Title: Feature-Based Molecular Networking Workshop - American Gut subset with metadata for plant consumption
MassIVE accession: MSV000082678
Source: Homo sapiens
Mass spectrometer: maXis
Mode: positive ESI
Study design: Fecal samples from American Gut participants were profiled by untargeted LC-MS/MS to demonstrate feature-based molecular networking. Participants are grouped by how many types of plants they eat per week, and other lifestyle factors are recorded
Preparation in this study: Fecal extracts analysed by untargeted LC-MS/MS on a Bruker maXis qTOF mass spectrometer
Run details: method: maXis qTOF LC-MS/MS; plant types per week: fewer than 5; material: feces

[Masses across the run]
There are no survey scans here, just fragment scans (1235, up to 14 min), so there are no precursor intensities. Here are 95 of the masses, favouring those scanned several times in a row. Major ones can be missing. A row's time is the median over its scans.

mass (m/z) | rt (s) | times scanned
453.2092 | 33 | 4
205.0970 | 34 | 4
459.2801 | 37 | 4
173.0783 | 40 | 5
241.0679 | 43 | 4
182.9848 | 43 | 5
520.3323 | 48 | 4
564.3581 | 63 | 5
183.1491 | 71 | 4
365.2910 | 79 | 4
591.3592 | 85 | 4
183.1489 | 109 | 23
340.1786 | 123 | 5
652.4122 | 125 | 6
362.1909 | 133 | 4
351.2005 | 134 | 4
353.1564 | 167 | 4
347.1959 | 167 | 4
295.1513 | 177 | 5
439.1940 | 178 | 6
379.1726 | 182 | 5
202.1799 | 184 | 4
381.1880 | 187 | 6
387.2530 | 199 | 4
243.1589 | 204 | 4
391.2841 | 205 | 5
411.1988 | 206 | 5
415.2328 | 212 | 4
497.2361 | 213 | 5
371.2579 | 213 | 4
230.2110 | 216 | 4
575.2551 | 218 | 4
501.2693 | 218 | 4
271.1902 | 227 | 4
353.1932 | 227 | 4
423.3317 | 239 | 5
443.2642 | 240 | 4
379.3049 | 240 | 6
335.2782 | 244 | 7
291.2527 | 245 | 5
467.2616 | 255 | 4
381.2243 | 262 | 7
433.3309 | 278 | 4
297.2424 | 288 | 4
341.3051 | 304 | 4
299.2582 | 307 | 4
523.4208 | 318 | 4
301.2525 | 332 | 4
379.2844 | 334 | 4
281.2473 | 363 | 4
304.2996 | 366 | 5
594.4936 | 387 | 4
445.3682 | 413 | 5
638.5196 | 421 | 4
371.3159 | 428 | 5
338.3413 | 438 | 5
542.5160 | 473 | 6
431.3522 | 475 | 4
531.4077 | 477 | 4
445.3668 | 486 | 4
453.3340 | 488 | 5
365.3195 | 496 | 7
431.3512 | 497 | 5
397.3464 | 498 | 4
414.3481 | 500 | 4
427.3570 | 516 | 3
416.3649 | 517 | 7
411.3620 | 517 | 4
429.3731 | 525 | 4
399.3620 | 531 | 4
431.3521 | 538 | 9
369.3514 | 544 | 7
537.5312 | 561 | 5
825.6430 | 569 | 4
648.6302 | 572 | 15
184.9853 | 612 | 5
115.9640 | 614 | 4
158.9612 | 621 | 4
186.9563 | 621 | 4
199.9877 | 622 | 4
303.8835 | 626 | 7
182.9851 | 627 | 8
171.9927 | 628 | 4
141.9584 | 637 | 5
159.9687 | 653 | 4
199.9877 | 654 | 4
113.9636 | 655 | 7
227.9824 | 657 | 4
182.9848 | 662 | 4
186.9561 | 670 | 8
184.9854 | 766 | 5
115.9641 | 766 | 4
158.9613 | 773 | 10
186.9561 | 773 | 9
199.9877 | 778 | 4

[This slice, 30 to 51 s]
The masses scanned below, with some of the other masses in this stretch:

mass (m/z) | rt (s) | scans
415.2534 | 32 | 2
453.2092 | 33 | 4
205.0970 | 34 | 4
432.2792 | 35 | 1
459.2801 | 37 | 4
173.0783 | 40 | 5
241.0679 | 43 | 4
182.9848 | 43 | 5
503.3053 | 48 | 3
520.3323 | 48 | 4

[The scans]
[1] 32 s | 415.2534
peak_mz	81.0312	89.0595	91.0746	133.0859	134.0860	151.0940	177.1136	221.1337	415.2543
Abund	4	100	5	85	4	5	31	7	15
Likely Nonaethylene glycol, OCCOCCOCCOCCOCCOCCOCCOCCOCCO (C18H38O10, [M+H]+). (p = 0.75). Likely class: Organooxygen compounds. This scan alone may not settle the call.
Fragment ions:
- m/z 415.2543 C18H39O10+ precursor
- m/z 133.0859 C6H13O3+ from *CCOCCOCCO
- m/z 91.0746 C4H11O2+ from *CCOCCO
- m/z 89.0595 C4H9O2+ from *CCOCCO
Candidates for C18H38O10 [M+H]+, with the chance of each:
- Nonaethylene glycol, OCCOCCOCCOCCOCCOCCOCCOCCOCCO 75%
- something else 25%

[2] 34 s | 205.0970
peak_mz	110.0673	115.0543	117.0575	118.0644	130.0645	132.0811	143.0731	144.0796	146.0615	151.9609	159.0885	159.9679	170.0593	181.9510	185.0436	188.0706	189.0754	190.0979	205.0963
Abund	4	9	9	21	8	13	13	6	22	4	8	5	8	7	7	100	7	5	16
Likely Tryptophan, NC(Cc1c[nH]c2ccccc12)C(=O)O (C11H12N2O2, [M+H]+). (p = 0.79). Likely class: Indoles and derivatives.
Fragment ions:
- m/z 205.0963 C11H13N2O2+ precursor
- m/z 188.0706 C11H10NO2+ loss of NH3
- m/z 170.0593 C11H8NO+ loss of H2O + NH3
- m/z 143.0731 C10H9N+•
- m/z 132.0811 C9H10N+ from *Cc1c[nH]c2ccccc12
- m/z 130.0645 C9H8N+ indolylmethyl (quinolinium)
- m/z 118.0644 C8H8N+ from *c1c[nH]c2ccccc12
- m/z 115.0543 C9H7+ loss of C2H6N2O2
Candidates for C11H12N2O2 [M+H]+, with the chance of each:
- Tryptophan, NC(Cc1c[nH]c2ccccc12)C(=O)O 79%
- something else 21%

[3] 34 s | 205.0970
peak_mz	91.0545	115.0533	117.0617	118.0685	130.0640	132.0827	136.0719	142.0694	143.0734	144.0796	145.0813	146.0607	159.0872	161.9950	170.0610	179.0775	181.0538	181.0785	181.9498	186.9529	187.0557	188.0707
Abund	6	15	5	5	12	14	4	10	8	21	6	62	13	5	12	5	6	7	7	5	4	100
Likely Tryptophan, NC(Cc1c[nH]c2ccccc12)C(=O)O (C11H12N2O2, [M+H]+). (p = 0.79). Likely class: Indoles and derivatives. This scan alone may not settle the call.
Fragment ions:
- m/z 188.0707 C11H10NO2+ loss of NH3
- m/z 170.0610 C11H8NO+ loss of H2O + NH3
- m/z 146.0607 C9H8NO+ loss of C2H5NO
- m/z 115.0533 C9H7+ loss of C2H6N2O2
- m/z 91.0545 C7H7+
Candidates for C11H12N2O2 [M+H]+, with the chance of each:
- Tryptophan, NC(Cc1c[nH]c2ccccc12)C(=O)O 79%
- something else 21%

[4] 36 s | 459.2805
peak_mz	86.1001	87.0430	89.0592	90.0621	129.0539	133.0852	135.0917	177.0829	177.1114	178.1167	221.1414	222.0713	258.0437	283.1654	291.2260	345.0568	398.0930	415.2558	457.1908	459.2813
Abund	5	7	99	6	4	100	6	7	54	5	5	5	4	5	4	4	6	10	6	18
[M+H]+ of C20H42O11; best candidate, uncertain: decaethylene glycol, OCCOCCOCCOCCOCCOCCOCCOCCOCCOCCO. (p = 0.57). Likely class: Organooxygen compounds. This scan alone may not settle the call.
Fragment ions:
- m/z 459.2813 C20H43O11+ precursor
- m/z 177.1114 C8H17O4+
- m/z 133.0852 C6H13O3+
- m/z 129.0539 C6H9O3+
- m/z 89.0592 C4H9O2+
Candidates for C20H42O11 [M+H]+, with the chance of each:
- decaethylene glycol, OCCOCCOCCOCCOCCOCCOCCOCCOCCOCCO 57%
- something else 43%

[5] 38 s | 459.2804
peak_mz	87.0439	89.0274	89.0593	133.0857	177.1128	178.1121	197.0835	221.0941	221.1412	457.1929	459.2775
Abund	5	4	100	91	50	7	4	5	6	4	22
Likely decaethylene glycol, OCCOCCOCCOCCOCCOCCOCCOCCOCCOCCO (C20H42O11, [M+H]+). (p = 0.82). Likely class: Organooxygen compounds.
Fragment ions:
- m/z 459.2775 C20H43O11+ precursor
- m/z 177.1128 C8H17O4+ from *CCOCCOCCOCCO
- m/z 133.0857 C6H13O3+ from *CCOCCOCCO
- m/z 89.0593 C4H9O2+ from *CCOCCO
- m/z 87.0439 C4H7O2+
Candidates for C20H42O11 [M+H]+, with the chance of each:
- decaethylene glycol, OCCOCCOCCOCCOCCOCCOCCOCCOCCOCCO 82%
- something else 18%

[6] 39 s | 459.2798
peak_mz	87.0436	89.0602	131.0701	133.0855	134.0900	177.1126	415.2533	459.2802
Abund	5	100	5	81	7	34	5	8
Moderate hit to decaethylene glycol, C(COCCOCCOCCOCCO)OCCOCCOCCOCCOCCO; C20H42O11 as [M+H]+. The formula is firmer than the structure. Compound class: Organic oxygen compounds / Organooxygen compounds.
Fragment ions:
- m/z 459.2802 C20H43O11+ precursor
- m/z 415.2533 C18H39O10+ loss of C2H4O
- m/z 177.1126 C8H17O4+
- m/z 133.0855 C6H13O3+
- m/z 131.0701 C6H11O3+
- m/z 89.0602 C4H9O2+
- m/z 87.0436 C4H7O2+

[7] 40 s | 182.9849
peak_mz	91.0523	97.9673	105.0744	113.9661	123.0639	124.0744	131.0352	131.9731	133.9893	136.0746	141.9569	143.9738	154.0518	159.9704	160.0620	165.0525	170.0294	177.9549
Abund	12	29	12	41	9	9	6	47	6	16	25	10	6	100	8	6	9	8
Likely inorganic or metal-containing ion. (p = 0.80)

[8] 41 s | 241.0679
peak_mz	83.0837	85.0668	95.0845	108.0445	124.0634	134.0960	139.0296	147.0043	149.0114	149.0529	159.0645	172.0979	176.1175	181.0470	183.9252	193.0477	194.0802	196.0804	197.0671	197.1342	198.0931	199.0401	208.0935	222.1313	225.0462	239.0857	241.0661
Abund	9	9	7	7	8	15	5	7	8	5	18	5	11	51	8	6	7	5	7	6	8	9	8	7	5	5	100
Mass differences fit C2H4O2 to 181.0470. Low-mass fragments fit 108.0445 C6H6NO+.

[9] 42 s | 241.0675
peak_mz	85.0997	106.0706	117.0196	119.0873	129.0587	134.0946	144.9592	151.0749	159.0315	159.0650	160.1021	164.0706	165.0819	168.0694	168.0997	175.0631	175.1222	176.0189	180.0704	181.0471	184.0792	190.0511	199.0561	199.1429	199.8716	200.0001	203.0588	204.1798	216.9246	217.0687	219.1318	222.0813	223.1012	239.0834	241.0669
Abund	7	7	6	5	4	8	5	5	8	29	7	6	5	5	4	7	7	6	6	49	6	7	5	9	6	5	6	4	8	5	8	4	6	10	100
[M+Na]+ of C9H14O6; best candidate, uncertain: triacetin, CC(=O)OCC(COC(C)=O)OC(C)=O.

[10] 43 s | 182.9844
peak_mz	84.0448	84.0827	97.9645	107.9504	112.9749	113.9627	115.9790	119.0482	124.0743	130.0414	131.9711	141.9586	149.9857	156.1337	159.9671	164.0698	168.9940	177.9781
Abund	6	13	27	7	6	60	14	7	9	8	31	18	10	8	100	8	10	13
Likely inorganic or metal-containing ion. (p = 0.80)

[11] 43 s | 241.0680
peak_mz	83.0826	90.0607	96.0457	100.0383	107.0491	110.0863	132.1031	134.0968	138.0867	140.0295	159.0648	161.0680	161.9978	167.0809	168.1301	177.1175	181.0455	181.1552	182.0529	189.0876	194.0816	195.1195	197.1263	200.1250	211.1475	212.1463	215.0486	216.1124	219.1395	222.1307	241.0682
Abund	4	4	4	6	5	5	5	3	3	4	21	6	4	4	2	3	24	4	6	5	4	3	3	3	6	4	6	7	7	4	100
Best ion formula, uncertain: C9H14NaO6+.

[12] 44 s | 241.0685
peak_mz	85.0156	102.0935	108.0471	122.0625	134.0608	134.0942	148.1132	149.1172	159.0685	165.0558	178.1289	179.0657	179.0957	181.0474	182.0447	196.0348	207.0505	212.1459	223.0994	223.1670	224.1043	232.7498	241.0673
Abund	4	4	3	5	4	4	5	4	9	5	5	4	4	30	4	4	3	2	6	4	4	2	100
[M+Na]+ of C9H14O6; a weak lead is triacetin, CC(=O)OCC(COC(C)=O)OC(C)=O or something close to it.

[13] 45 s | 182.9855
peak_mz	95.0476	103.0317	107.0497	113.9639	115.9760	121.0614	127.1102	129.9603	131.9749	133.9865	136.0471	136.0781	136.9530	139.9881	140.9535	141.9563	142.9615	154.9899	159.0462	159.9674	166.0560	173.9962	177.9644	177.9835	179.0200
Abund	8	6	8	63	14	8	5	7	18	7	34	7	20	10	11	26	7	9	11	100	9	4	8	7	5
Likely inorganic or metal-containing ion. This scan alone may not settle the call. (p = 0.77)

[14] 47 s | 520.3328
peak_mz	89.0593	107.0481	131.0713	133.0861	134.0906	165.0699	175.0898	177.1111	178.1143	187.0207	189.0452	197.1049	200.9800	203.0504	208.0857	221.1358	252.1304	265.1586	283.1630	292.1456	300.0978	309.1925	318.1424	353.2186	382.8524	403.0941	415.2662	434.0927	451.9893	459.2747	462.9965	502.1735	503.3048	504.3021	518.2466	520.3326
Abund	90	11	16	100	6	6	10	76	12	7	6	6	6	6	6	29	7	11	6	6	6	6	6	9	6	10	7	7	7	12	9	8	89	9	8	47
[M+NH4]+ of C22H46O12; best candidate, uncertain: undecaethylene glycol, OCCOCCOCCOCCOCCOCCOCCOCCOCCOCCOCCO. Another ion of the same compound would help confirm this. (p = 0.55).
Fragment ions:
- m/z 520.3326 C22H50NO12+ precursor
- m/z 504.3021 C21H46NO12+ loss of CH4
- m/z 503.3048 C22H47O12+ loss of NH3
- m/z 265.1586 C19H21O+
- m/z 177.1111 C8H17O4+
- m/z 165.0699 C13H9+
- m/z 133.0861 C6H13O3+
- m/z 89.0593 C4H9O2+

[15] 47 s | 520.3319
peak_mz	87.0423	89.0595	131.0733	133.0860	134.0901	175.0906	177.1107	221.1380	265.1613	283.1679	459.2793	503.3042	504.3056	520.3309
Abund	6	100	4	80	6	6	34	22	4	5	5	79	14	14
Likely undecaethylene glycol, OCCOCCOCCOCCOCCOCCOCCOCCOCCOCCOCCO or a close isomer (C22H46O12, [M+NH4]+). (p = 0.87). Likely class: Organooxygen compounds.
Fragment ions:
- m/z 520.3309 C22H50NO12+ precursor
- m/z 459.2793 C20H43O11+ loss of C2H7NO
- m/z 221.1380 C10H21O5+
- m/z 133.0860 C6H13O3+
- m/z 89.0595 C4H9O2+
Candidates for C22H46O12 [M+NH4]+, with the chance of each:
- undecaethylene glycol, OCCOCCOCCOCCOCCOCCOCCOCCOCCOCCOCCO 42%
- something else 58%

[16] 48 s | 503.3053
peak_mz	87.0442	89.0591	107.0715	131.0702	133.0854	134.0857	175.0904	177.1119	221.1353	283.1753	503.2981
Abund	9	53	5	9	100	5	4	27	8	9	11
Elutes with scan 15, and together they fit one molecule, C22H46O12, as [M+NH4]+ there and [M+H]+ here. [M+H]+ of C22H46O12; best candidate, uncertain: undecaethylene glycol, OCCOCCOCCOCCOCCOCCOCCOCCOCCOCCOCCO. (p = 0.54). Likely class: Organooxygen compounds.
Fragment ions:
- m/z 283.1753 C12H27O7+
- m/z 177.1119 C8H17O4+
- m/z 133.0854 C6H13O3+
- m/z 131.0702 C6H11O3+
- m/z 89.0591 C4H9O2+
- m/z 87.0442 C4H7O2+
Candidates for C22H46O12 [M+H]+, with the chance of each:
- undecaethylene glycol, OCCOCCOCCOCCOCCOCCOCCOCCOCCOCCOCCO 54%
- something else 46%

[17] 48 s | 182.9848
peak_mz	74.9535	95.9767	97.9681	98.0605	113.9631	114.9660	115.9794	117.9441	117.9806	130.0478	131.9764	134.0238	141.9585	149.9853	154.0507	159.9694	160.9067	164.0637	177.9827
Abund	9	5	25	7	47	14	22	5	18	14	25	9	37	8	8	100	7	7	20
Likely inorganic or metal-containing ion. (p = 0.80)

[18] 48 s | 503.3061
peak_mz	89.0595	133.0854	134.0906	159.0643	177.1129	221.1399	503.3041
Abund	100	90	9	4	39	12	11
Comes out with scan 15, and the two masses fit one molecule, C22H46O12, as [M+NH4]+ there and [M+H]+ here. Putatively undecaethylene glycol (C22H46O12, [M+H]+): OCCOCCOCCOCCOCCOCCOCCOCCOCCOCCOCCO. Belongs to Organic oxygen compounds > Organooxygen compounds.
Fragment ions:
- m/z 503.3041 C22H47O12+ precursor
- m/z 177.1129 C8H17O4+ from *CCOCCOCCOCCO
- m/z 133.0854 C6H13O3+ from *CCOCCOCCO
- m/z 89.0595 C4H9O2+ from *CCOCCO

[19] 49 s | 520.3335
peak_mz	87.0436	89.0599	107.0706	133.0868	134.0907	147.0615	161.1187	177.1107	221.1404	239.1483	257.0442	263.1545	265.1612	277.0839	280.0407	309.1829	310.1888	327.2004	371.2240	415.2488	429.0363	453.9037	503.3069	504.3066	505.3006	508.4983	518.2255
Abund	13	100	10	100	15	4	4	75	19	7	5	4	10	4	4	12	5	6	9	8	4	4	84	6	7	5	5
Best ion formula, uncertain: C22H50NO12+. Another ion of the same compound would help confirm this. (p = 0.61).
Fragment ions:
- m/z 503.3069 C22H47O12+ loss of NH3
- m/z 327.2004 C14H31O8+
- m/z 239.1483 C10H23O6+
- m/z 221.1404 C13H19NO2+•
- m/z 133.0868 C6H13O3+
- m/z 107.0706 C4H11O3+
- m/z 89.0599 C4H9O2+
- m/z 87.0436 C4H7O2+

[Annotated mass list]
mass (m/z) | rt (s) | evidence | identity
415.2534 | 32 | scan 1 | likely Nonaethylene glycol, C18H38O10 [M+H]+, usually a lab contaminant
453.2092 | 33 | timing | probably [M+K]+ of the molecule that gives 415.2534 (likely Nonaethylene glycol), usually a lab contaminant
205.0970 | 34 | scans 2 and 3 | likely Tryptophan, C11H12N2O2 [M+H]+
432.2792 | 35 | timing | probably [M+NH4]+ of the molecule that gives 415.2534 (likely Nonaethylene glycol), usually a lab contaminant
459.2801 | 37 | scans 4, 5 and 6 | likely decaethylene glycol, C20H42O11 [M+H]+, usually a lab contaminant
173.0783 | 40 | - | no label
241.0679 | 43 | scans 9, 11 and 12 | tentatively triacetin, C9H14O6 [M+Na]+
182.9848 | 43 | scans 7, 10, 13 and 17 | probably an inorganic or metal-containing ion
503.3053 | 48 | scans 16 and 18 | putatively undecaethylene glycol, C22H46O12 [M+H]+, usually a lab contaminant
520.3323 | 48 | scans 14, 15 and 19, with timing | probably [M+NH4]+ of the molecule that gives 503.3053 (putatively undecaethylene glycol), usually a lab contaminant

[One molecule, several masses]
- At 32 s, 3 masses probably come from one molecule, likely Nonaethylene glycol (C18H38O10), usually a lab contaminant: 415.2534 [M+H]+, 432.2792 [M+NH4]+ and 453.2092 [M+K]+.
- At 48 s, 2 masses probably come from one molecule, putatively undecaethylene glycol (C22H46O12), usually a lab contaminant: 503.3053 [M+H]+ and 520.3323 [M+NH4]+.